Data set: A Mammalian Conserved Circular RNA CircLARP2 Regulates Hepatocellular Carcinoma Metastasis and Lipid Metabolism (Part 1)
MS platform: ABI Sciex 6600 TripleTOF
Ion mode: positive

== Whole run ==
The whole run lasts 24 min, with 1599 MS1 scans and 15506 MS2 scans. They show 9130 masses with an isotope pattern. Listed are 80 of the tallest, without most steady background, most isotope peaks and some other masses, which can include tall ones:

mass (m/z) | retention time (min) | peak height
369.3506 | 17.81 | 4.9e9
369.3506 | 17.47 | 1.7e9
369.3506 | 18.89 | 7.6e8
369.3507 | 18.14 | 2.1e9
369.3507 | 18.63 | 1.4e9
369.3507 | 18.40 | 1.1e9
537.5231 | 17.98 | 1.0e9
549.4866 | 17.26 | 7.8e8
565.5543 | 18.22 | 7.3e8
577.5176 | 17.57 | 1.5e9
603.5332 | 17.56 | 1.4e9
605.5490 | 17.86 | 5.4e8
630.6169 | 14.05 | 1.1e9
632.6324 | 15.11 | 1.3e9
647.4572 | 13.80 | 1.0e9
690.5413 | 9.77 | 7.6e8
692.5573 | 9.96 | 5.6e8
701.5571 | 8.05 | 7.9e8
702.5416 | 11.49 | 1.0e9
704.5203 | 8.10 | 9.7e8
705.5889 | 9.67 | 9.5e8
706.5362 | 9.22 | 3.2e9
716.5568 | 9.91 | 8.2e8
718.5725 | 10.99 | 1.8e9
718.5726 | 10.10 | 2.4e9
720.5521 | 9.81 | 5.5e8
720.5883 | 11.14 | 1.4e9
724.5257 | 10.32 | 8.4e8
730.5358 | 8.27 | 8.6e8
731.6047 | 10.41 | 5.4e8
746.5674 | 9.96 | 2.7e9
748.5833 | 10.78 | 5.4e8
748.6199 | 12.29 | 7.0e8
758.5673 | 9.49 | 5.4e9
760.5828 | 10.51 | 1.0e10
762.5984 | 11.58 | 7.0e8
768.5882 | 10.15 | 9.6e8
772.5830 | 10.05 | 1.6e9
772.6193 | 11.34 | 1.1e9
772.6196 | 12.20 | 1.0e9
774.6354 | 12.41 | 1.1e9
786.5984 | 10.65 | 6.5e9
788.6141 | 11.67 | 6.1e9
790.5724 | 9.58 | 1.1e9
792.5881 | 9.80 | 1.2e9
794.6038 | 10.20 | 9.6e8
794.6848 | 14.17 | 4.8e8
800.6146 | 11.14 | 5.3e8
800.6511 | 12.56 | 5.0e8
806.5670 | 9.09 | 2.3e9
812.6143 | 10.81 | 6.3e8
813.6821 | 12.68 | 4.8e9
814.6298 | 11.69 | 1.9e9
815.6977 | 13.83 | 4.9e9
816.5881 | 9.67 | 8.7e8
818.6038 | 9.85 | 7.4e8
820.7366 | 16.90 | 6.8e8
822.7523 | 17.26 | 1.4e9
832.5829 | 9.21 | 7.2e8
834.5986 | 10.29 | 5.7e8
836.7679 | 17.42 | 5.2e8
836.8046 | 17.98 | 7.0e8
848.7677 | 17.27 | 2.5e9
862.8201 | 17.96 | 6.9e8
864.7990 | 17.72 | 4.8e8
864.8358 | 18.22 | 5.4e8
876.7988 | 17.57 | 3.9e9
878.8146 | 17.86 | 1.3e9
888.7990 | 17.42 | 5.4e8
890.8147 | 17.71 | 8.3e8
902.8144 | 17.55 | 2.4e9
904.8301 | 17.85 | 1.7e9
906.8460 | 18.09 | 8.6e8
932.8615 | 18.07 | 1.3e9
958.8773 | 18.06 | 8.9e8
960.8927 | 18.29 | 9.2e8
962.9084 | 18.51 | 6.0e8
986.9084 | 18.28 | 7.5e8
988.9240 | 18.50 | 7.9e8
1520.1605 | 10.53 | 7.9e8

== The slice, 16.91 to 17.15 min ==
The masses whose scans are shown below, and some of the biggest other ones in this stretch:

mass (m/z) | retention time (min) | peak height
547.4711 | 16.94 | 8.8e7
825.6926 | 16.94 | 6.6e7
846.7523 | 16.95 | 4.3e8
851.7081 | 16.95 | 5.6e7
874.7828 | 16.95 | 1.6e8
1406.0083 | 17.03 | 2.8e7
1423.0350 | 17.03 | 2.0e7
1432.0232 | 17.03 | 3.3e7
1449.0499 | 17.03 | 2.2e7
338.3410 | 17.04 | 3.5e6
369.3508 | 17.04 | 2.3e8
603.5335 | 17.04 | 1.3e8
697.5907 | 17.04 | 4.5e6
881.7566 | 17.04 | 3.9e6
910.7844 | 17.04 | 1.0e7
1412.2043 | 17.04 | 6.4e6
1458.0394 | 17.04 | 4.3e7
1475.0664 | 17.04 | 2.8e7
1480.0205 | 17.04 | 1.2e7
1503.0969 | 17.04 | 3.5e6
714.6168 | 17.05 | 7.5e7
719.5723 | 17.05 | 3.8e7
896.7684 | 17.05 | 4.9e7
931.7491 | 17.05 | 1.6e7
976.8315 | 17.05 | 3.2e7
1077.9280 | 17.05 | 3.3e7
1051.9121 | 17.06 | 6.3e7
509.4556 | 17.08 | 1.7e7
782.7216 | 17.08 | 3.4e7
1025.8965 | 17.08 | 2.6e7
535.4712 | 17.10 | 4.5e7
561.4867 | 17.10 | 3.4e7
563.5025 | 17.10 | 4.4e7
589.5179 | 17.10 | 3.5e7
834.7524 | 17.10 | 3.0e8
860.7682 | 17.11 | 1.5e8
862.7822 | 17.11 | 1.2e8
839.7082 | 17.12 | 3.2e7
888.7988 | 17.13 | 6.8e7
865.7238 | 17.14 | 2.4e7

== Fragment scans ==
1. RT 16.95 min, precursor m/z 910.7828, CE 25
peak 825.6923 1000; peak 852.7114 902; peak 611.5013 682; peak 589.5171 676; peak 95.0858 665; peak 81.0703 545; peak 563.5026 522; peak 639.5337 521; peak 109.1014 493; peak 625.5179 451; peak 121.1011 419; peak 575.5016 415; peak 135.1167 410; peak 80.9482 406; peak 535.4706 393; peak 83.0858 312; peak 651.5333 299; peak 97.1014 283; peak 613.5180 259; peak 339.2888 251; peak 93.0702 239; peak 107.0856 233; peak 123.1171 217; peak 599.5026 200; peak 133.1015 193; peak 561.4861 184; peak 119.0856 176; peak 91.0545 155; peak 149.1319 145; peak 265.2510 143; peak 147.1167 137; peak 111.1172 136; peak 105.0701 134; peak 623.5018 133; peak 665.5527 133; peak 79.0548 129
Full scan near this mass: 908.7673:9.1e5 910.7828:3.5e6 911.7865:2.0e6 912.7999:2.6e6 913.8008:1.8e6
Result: Best ion formula, uncertain: C56H105NNaO6+. This ion alone may not settle the call.
Peaks: 825.6923 C51H94NaO6+ (C5H11N lost) | 651.5333 C41H72NaO4+ | 639.5337 C40H72NaO4+ | 625.5179 C39H70NaO4+ | 623.5018 C39H68NaO4+ | 611.5013 C38H68NaO4+ | 589.5171 C36H70NaO4+ | 575.5016 C35H68NaO4+ | 561.4861 C34H66NaO4+ | 535.4706 C32H64NaO4+ | 339.2888 C21H39O3+ | 265.2510 C16H34NaO+ | 149.1319 C11H17+ | 147.1167 C11H15+ | 135.1167 C10H15+ | 133.1015 C10H13+ | 123.1171 C9H15+ | 121.1011 C9H13+ | 119.0856 C9H11+ | 111.1172 C8H15+ | 109.1014 C8H13+ | 107.0856 C8H11+ | 105.0701 C8H9+ | 97.1014 C7H13+ | 95.0858 C7H11+ | 93.0702 C7H9+ | 91.0545 C7H7+ | 83.0858 C6H11+ | 81.0703 C6H9+ | 79.0548 C6H7+

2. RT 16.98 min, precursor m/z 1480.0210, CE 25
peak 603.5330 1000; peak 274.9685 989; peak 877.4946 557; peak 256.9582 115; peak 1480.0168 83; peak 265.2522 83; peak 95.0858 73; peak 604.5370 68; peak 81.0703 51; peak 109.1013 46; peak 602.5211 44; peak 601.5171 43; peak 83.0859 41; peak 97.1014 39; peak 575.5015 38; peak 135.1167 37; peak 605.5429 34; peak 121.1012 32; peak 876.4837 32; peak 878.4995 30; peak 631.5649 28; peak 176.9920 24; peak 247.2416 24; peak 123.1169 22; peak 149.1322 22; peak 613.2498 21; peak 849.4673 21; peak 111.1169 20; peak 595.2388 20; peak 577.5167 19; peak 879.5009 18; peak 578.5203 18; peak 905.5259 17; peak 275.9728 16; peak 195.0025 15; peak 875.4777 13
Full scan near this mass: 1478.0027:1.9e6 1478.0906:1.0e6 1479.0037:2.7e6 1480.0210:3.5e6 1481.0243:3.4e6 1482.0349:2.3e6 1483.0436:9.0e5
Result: Best ion formula, uncertain: C81H150NaO17P2+. Much of the strong signal is not assigned to this ion.

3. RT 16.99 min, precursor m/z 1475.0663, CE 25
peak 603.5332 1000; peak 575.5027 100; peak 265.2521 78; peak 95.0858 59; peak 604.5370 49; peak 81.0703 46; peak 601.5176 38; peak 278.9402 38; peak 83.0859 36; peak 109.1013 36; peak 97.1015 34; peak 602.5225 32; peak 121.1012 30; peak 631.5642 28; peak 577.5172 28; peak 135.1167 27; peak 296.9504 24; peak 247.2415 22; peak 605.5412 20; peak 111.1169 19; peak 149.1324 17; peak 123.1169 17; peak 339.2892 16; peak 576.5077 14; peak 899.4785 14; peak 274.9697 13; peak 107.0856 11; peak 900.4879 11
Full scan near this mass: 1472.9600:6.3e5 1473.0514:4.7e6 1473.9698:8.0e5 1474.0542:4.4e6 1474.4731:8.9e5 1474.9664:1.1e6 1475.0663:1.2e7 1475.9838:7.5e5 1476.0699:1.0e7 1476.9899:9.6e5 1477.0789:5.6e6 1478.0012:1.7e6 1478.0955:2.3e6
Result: Elutes with scan 2, and the two masses fit one molecule, C81H150O17P2, as [M+Na]+ there and [M+NH4]+ here. The ion is then C81H154NO17P2+.

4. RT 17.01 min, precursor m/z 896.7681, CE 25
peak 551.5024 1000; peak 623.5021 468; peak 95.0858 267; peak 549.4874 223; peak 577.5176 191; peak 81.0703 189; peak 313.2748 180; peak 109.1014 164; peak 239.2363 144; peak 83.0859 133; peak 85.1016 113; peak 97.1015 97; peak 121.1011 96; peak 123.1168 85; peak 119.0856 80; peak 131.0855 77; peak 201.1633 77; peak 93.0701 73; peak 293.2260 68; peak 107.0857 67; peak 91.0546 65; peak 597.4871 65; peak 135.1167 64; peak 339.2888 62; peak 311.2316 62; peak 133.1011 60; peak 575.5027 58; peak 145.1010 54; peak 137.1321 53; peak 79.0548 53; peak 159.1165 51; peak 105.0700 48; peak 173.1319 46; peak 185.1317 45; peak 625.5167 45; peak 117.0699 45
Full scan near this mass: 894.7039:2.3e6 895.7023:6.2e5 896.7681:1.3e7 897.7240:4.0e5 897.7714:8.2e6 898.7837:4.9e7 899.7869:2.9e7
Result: Ion C57H102NO6+, likely [M+NH4]+ of C57H98O6; structure open.
Peaks: 623.5021 C41H67O4+ | 597.4871 C39H65O4+ | 577.5176 C37H69O4+ | 575.5027 C37H67O4+ | 551.5024 C35H67O4+ | 549.4874 C35H65O4+ | 339.2888 C21H39O3+ | 313.2748 C19H37O3+ | 293.2260 C22H29+ | 239.2363 C16H31O+ | 201.1633 C15H21+ | 185.1317 C14H17+ | 173.1319 C13H17+ | 159.1165 C12H15+ | 145.1010 C11H13+ | 137.1321 C10H17+ | 135.1167 C10H15+ | 133.1011 C10H13+ | 131.0855 C10H11+ | 123.1168 C9H15+ | 121.1011 C9H13+ | 119.0856 C9H11+ | 117.0699 C9H9+ | 109.1014 C8H13+ | 107.0857 C8H11+ | 105.0700 C8H9+ | 97.1015 C7H13+ | 95.0858 C7H11+ | 93.0701 C7H9+ | 91.0546 C7H7+ | 85.1016 C6H13+ | 83.0859 C6H11+ | 81.0703 C6H9+ | 79.0548 C6H7+

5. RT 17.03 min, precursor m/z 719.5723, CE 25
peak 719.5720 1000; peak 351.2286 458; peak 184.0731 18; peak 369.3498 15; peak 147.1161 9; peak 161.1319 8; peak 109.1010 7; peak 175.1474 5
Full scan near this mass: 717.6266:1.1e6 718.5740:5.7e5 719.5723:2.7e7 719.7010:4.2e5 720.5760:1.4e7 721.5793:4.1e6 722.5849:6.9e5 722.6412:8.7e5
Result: Likely the lipid CE 22:6 (C49H76O2, [M+Na]+).
Peaks: 719.5720 precursor | 351.2286 C22H32NaO2+

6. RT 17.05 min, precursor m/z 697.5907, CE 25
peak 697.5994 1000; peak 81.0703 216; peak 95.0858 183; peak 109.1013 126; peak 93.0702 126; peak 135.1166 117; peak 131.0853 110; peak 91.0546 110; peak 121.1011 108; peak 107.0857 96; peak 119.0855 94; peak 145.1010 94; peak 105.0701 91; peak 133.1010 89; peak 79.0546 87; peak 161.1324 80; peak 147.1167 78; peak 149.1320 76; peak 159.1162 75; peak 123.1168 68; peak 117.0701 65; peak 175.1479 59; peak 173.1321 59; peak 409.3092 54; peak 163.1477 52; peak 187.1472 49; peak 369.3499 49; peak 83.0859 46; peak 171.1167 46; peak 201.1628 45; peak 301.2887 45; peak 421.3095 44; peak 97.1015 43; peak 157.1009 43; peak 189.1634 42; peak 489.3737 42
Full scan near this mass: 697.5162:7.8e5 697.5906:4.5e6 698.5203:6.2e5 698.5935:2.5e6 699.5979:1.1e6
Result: Elutes with scan 5, and the two masses fit one molecule, C49H76O2, as [M+Na]+ there and [M+H]+ here. Going by this scan only: Candidate ion formulas, none certain: C49H77O2+, score 0.87. If right, neutral C49H76O2, [M+H]+. Under C49H77O2+: fragment formulas: 489.3737 C34H49O2+, 421.3095 C29H41O2+, 409.3092 C28H41O2+, 301.2887 C22H37+, 189.1634 C14H21+, 175.1479 C13H19+, 173.1321 C13H17+, 171.1167 C13H15+, 163.1477 C12H19+, 161.1324 C12H17+, 159.1162 C12H15+, 157.1009 C12H13+, 149.1320 C11H17+, 147.1167 C11H15+, 145.1010 C11H13+, 135.1166 C10H15+, 133.1010 C10H13+, 131.0853 C10H11+, 123.1168 C9H15+, 121.1011 C9H13+, 119.0855 C9H11+, 117.0701 C9H9+, 109.1013 C8H13+, 107.0857 C8H11+, 105.0701 C8H9+, 97.1015 C7H13+, 95.0858 C7H11+, 93.0702 C7H9+, 91.0546 C7H7+, 83.0859 C6H11+, 81.0703 C6H9+, 79.0546 C6H7+. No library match.

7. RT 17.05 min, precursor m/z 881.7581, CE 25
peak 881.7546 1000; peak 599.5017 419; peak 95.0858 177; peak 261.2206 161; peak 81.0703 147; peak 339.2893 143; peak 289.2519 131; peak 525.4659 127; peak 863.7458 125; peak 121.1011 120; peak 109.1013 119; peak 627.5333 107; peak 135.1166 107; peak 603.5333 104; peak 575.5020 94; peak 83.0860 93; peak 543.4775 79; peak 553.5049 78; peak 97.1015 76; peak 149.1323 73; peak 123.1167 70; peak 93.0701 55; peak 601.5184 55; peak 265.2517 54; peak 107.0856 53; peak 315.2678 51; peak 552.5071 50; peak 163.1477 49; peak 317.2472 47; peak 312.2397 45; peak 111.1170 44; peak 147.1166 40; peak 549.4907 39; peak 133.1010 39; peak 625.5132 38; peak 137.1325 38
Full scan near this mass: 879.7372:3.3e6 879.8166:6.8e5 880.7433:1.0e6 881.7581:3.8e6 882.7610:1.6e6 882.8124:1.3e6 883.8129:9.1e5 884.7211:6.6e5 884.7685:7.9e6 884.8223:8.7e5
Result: Low-mass fragments fit 163.1477 C12H19+, 149.1323 C11H17+, 147.1166 C11H15+, 137.1325 C10H17+, 135.1166 C10H15+, 133.1010 C10H13+, 123.1167 C9H15+, 121.1011 C9H13+, 111.1170 C8H15+, 109.1013 C8H13+, 107.0856 C8H11+, 97.1015 C7H13+, 95.0858 C7H11+, 93.0701 C7H9+, 83.0860 C6H11+, 81.0703 C6H9+. Formula: undetermined. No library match.

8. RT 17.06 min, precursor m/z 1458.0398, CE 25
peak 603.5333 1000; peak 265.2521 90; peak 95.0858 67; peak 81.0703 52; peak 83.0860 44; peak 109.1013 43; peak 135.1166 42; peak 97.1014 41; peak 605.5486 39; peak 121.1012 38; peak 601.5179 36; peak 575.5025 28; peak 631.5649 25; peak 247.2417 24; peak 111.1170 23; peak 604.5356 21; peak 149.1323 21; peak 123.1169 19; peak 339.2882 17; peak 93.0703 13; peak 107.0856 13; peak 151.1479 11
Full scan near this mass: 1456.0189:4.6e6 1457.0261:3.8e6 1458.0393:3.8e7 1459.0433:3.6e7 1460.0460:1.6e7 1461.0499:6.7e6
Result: Comes out with scan 2, and the two masses fit one molecule, C81H150O17P2, as [M+Na]+ there and [M+H]+ here. So this ion is probably C81H151O17P2+.

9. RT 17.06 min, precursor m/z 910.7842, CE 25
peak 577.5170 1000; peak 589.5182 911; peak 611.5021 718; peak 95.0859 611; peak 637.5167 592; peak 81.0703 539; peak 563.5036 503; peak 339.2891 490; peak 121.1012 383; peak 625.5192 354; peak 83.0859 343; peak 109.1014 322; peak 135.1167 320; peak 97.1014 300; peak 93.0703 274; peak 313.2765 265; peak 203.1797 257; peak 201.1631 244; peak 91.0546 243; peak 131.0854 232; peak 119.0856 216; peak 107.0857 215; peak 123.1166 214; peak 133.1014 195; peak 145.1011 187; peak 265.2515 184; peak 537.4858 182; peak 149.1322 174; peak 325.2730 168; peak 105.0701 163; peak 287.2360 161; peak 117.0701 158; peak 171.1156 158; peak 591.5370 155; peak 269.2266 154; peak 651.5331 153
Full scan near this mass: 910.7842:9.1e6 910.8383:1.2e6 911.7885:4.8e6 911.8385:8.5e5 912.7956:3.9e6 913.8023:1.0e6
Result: The ion is C58H104NO6+.
Peaks: 651.5331 C43H71O4+ | 625.5192 C41H69O4+ | 611.5021 C40H67O4+ | 589.5182 C38H69O4+ | 563.5036 C36H67O4+ | 339.2891 C21H39O3+ | 325.2730 C20H37O3+ | 313.2765 C22H35N+• | 269.2266 C20H29+ | 203.1797 C15H23+ | 201.1631 C15H21+ | 149.1322 C11H17+ | 145.1011 C11H13+ | 135.1167 C10H15+ | 133.1014 C10H13+ | 131.0854 C10H11+ | 123.1166 C9H15+ | 121.1012 C9H13+ | 119.0856 C9H11+ | 117.0701 C9H9+ | 109.1014 C8H13+ | 107.0857 C8H11+ | 105.0701 C8H9+ | 97.1014 C7H13+ | 95.0859 C7H11+ | 93.0703 C7H9+ | 91.0546 C7H7+ | 83.0859 C6H11+ | 81.0703 C6H9+

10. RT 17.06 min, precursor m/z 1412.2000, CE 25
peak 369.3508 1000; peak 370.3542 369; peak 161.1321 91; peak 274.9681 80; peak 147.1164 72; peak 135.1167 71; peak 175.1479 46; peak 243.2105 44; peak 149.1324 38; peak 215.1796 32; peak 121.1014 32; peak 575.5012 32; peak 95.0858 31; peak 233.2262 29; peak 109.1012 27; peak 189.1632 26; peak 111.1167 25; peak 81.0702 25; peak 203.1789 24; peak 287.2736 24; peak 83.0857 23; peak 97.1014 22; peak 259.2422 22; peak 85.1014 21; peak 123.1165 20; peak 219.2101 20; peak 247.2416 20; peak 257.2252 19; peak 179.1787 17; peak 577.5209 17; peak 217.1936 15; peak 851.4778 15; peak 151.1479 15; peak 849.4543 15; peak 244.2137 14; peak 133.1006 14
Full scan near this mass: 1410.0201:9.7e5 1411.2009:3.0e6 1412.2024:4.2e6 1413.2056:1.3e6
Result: Low-mass fragments fit 161.1321 C12H17+, 135.1167 C10H15+. Formula: undetermined. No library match.

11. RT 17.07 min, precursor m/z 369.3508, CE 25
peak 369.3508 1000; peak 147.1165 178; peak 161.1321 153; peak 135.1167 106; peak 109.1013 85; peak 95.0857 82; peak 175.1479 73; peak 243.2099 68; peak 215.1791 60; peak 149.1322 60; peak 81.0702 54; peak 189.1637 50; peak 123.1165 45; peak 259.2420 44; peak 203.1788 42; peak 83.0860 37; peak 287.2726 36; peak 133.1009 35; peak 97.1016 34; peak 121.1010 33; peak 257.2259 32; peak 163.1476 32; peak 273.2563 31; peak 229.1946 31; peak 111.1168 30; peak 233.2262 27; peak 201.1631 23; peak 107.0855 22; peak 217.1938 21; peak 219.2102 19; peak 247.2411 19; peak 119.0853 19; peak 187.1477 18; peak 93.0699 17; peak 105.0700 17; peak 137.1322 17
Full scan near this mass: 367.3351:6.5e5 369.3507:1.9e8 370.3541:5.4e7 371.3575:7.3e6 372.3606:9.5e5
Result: The ion is C27H45+.
Peaks: 369.3508 precursor | 287.2726 C21H35+ (C6H10 lost) | 259.2420 C19H31+ (C8H14 lost) | 257.2259 C19H29+ (C8H16 lost) | 243.2099 C18H27+ (C9H18 lost) | 233.2262 C17H29+ (C10H16 lost) | 229.1946 C17H25+ (C10H20 lost) | 219.2102 C16H27+ (C11H18 lost) | 215.1791 C16H23+ (C11H22 lost) | 203.1788 C15H23+ (C12H22 lost) | 201.1631 C15H21+ (C12H24 lost) | 189.1637 C14H21+ (C13H24 lost) | 187.1477 C14H19+ (C13H26 lost) | 175.1479 C13H19+ (C14H26 lost) | 163.1476 C12H19+ | 161.1321 C12H17+ | 149.1322 C11H17+ | 147.1165 C11H15+ | 137.1322 C10H17+ | 135.1167 C10H15+ | 133.1009 C10H13+ | 123.1165 C9H15+ | 121.1010 C9H13+ | 119.0853 C9H11+ | 111.1168 C8H15+ | 109.1013 C8H13+ | 107.0855 C8H11+ | 105.0700 C8H9+ | 97.1016 C7H13+ | 95.0857 C7H11+ | 93.0699 C7H9+ | 83.0860 C6H11+ | 81.0702 C6H9+

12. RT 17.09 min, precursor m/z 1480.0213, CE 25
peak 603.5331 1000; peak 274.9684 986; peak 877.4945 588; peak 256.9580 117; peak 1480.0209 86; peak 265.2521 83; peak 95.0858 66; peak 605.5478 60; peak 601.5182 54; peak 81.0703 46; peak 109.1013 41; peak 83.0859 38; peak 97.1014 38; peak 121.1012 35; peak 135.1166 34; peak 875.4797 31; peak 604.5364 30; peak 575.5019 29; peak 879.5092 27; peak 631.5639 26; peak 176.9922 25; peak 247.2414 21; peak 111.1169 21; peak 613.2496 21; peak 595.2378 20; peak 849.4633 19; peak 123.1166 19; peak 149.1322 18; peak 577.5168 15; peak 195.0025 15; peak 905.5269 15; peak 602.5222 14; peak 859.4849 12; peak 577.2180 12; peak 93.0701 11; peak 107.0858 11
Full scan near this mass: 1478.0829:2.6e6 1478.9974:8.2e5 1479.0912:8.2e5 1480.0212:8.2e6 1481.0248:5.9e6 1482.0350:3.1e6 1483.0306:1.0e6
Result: Best ion formula, uncertain: C81H150NaO17P2+. Much of the strong signal is not assigned to this ion.

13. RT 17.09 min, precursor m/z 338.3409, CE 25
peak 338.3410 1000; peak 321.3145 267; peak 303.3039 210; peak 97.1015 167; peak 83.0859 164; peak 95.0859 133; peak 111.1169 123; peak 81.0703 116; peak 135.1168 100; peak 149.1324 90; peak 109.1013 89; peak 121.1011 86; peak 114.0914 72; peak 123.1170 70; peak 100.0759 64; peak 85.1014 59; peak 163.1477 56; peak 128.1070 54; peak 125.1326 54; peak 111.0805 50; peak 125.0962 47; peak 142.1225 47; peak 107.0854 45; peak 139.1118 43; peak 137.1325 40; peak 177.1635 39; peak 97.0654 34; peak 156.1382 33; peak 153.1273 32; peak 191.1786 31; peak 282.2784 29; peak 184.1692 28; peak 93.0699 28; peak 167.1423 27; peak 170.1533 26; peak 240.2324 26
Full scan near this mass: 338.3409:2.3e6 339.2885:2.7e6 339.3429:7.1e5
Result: Ion C22H44NO+, likely [M+H]+ of C22H43NO; structure open.
Peaks: 338.3410 precursor | 321.3145 C22H41O+ (NH3 lost) | 303.3039 C22H39+ (H2O + NH3 lost) | 282.2784 C18H36NO+ (C4H8 lost) | 240.2324 C15H30NO+ (C7H14 lost) | 184.1692 C11H22NO+ (C11H22 lost) | 177.1635 C13H21+ | 170.1533 C10H20NO+ (C12H24 lost) | 167.1423 C11H19O+ (C11H25N lost) | 163.1477 C12H19+ | 156.1382 C9H18NO+ (C13H26 lost) | 153.1273 C10H17O+ (C12H27N lost) | 149.1324 C11H17+ | 142.1225 C8H16NO+ (C14H28 lost) | 139.1118 C9H15O+ (C13H29N lost) | 137.1325 C10H17+ | 135.1168 C10H15+ | 128.1070 C7H14NO+ | 125.1326 C9H17+ | 125.0962 C8H13O+ | 123.1170 C9H15+ | 121.1011 C9H13+ | 114.0914 C6H12NO+ | 111.1169 C8H15+ | 111.0805 C7H11O+ | 109.1013 C8H13+ | 107.0854 C8H11+ | 100.0759 C5H10NO+ | 97.1015 C7H13+ | 97.0654 C6H9O+ | 95.0859 C7H11+ | 93.0699 C7H9+ | 85.1014 C6H13+ | 83.0859 C6H11+ | 81.0703 C6H9+

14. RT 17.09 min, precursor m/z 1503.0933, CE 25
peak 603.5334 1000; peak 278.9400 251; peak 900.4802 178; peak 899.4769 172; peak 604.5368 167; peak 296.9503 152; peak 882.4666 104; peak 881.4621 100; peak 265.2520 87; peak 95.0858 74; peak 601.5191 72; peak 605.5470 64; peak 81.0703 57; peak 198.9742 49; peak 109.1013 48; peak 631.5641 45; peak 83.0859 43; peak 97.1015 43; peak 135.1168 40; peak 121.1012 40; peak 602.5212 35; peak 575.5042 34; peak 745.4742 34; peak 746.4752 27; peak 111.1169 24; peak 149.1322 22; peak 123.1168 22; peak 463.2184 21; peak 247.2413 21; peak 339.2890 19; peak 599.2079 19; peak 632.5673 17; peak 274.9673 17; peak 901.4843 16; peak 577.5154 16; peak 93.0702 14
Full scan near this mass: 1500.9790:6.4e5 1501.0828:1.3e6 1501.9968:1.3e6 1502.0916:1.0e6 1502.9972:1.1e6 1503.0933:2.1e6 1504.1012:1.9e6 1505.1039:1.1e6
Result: Best ion formula, uncertain: C83H158NO17P2+. Much of the strong signal is not assigned to this ion.

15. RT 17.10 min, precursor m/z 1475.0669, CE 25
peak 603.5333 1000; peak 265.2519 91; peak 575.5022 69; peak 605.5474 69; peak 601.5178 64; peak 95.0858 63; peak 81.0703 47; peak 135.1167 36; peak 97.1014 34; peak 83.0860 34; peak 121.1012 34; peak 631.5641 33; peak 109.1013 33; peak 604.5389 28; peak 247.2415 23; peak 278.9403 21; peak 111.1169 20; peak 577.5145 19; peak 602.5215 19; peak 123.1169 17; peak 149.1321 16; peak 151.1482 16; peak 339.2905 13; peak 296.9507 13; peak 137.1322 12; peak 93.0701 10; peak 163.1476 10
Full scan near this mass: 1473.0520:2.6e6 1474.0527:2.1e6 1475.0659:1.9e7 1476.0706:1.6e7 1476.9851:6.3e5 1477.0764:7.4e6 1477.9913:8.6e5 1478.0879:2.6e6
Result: Elutes with scan 2, and together they fit one molecule, C81H150O17P2, as [M+Na]+ there and [M+NH4]+ here. The ion is then C81H154NO17P2+.

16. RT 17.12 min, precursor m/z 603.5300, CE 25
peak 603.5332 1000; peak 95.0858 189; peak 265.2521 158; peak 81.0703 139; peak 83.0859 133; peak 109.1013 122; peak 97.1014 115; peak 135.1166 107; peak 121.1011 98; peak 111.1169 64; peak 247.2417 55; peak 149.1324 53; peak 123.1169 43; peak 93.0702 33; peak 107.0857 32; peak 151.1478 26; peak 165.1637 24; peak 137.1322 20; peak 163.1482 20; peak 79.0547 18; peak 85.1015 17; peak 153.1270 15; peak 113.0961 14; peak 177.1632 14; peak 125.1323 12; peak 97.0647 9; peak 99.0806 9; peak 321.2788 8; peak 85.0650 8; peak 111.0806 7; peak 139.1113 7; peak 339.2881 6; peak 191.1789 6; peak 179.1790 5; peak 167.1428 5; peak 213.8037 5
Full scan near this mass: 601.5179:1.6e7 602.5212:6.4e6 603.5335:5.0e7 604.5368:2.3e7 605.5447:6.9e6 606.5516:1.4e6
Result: Low-mass fragments fit 165.1637 C12H21+, 163.1482 C12H19+, 153.1270 C10H17O+, 151.1478 C11H19+, 149.1324 C11H17+, 137.1322 C10H17+, 135.1166 C10H15+, 125.1323 C9H17+, 123.1169 C9H15+, 121.1011 C9H13+, 113.0961 C7H13O+, 111.1169 C8H15+, 109.1013 C8H13+, 107.0857 C8H11+, 97.1014 C7H13+, 95.0858 C7H11+, 93.0702 C7H9+, 85.1015 C6H13+, 83.0859 C6H11+, 81.0703 C6H9+, 79.0547 C6H7+. Formula: undetermined. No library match.

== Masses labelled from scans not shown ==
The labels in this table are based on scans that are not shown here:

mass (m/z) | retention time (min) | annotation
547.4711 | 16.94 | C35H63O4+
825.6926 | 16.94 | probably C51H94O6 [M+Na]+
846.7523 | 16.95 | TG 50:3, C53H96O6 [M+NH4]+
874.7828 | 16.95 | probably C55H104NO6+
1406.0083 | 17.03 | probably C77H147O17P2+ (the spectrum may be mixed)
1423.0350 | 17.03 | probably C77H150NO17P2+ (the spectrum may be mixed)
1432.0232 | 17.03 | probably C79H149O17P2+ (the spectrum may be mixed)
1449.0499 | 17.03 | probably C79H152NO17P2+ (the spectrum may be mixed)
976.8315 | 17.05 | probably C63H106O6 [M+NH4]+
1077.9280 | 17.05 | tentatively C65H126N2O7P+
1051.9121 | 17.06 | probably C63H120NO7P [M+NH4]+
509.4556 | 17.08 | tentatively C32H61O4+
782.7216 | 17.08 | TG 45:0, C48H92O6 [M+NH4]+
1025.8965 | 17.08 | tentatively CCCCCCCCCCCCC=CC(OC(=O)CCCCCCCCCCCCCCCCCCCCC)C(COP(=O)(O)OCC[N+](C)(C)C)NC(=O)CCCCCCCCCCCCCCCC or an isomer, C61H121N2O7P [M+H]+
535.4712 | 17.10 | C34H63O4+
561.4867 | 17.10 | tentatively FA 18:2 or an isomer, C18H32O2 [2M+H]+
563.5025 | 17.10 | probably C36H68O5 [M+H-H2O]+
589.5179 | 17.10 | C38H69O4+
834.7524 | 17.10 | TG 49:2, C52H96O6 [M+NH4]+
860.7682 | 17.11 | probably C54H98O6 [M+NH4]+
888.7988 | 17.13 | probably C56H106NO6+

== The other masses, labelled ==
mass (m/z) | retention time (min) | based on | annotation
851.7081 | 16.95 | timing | probably [M+Na]+ of the molecule that gives 846.7523 (TG 50:3)
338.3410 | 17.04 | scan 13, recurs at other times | probably C22H43NO [M+H]+ (perhaps background, or a peak's tail)
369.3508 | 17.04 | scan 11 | C27H45+
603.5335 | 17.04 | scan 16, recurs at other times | unlabelled (perhaps background, or a peak's tail)
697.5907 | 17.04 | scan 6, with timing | probably [M+H]+ of the molecule that gives 719.5723 (likely CE 22:6)
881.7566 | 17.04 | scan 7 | unlabelled
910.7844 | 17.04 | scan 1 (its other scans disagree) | tentatively C56H105NNaO6+
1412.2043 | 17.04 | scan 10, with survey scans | probably an isotope peak of 1411.2006
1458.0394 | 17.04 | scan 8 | probably C81H151O17P2+ (the spectrum may be mixed), which with 1480.0205 and 1475.0664 fits [M+H]+ of C81H150O17P2
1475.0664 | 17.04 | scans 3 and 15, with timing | probably [M+NH4]+ of the molecule that gives 1458.0394 (C81H150O17P2)
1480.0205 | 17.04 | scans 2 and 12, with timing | probably [M+Na]+ of the molecule that gives 1458.0394 (C81H150O17P2)
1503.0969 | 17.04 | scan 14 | tentatively C83H158NO17P2+ (the spectrum may be mixed)
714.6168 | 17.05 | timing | probably [M+NH4]+ of the molecule that gives 719.5723 (likely CE 22:6)
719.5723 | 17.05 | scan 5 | likely CE 22:6, C49H76O2 [M+Na]+
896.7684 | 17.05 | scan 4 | probably C57H98O6 [M+NH4]+
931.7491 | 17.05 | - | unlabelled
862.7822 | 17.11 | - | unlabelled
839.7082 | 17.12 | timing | probably [M+Na]+ of the molecule that gives 834.7524 (TG 49:2)
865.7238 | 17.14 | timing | probably [M+Na]+ of the molecule that gives 860.7682 (C54H98O6)

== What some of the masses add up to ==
- At 16.95 min, 2 masses probably come from one molecule, TG 50:3 (C53H96O6): 846.7523 [M+NH4]+ and 851.7081 [M+Na]+.
- At 17.04 min, 3 masses probably come from one molecule, C81H150O17P2: 1458.0394 [M+H]+, 1480.0205 [M+Na]+ and 1475.0664 [M+NH4]+.
- At 17.05 min, 3 masses probably come from one molecule, likely CE 22:6 (C49H76O2): 719.5723 [M+Na]+, 697.5907 [M+H]+ and 714.6168 [M+NH4]+.
- At 17.10 min, 2 masses probably come from one molecule, TG 49:2 (C52H96O6): 834.7524 [M+NH4]+ and 839.7082 [M+Na]+.
- At 17.11 min, 2 masses probably come from one molecule, C54H98O6: 860.7682 [M+NH4]+ and 865.7238 [M+Na]+.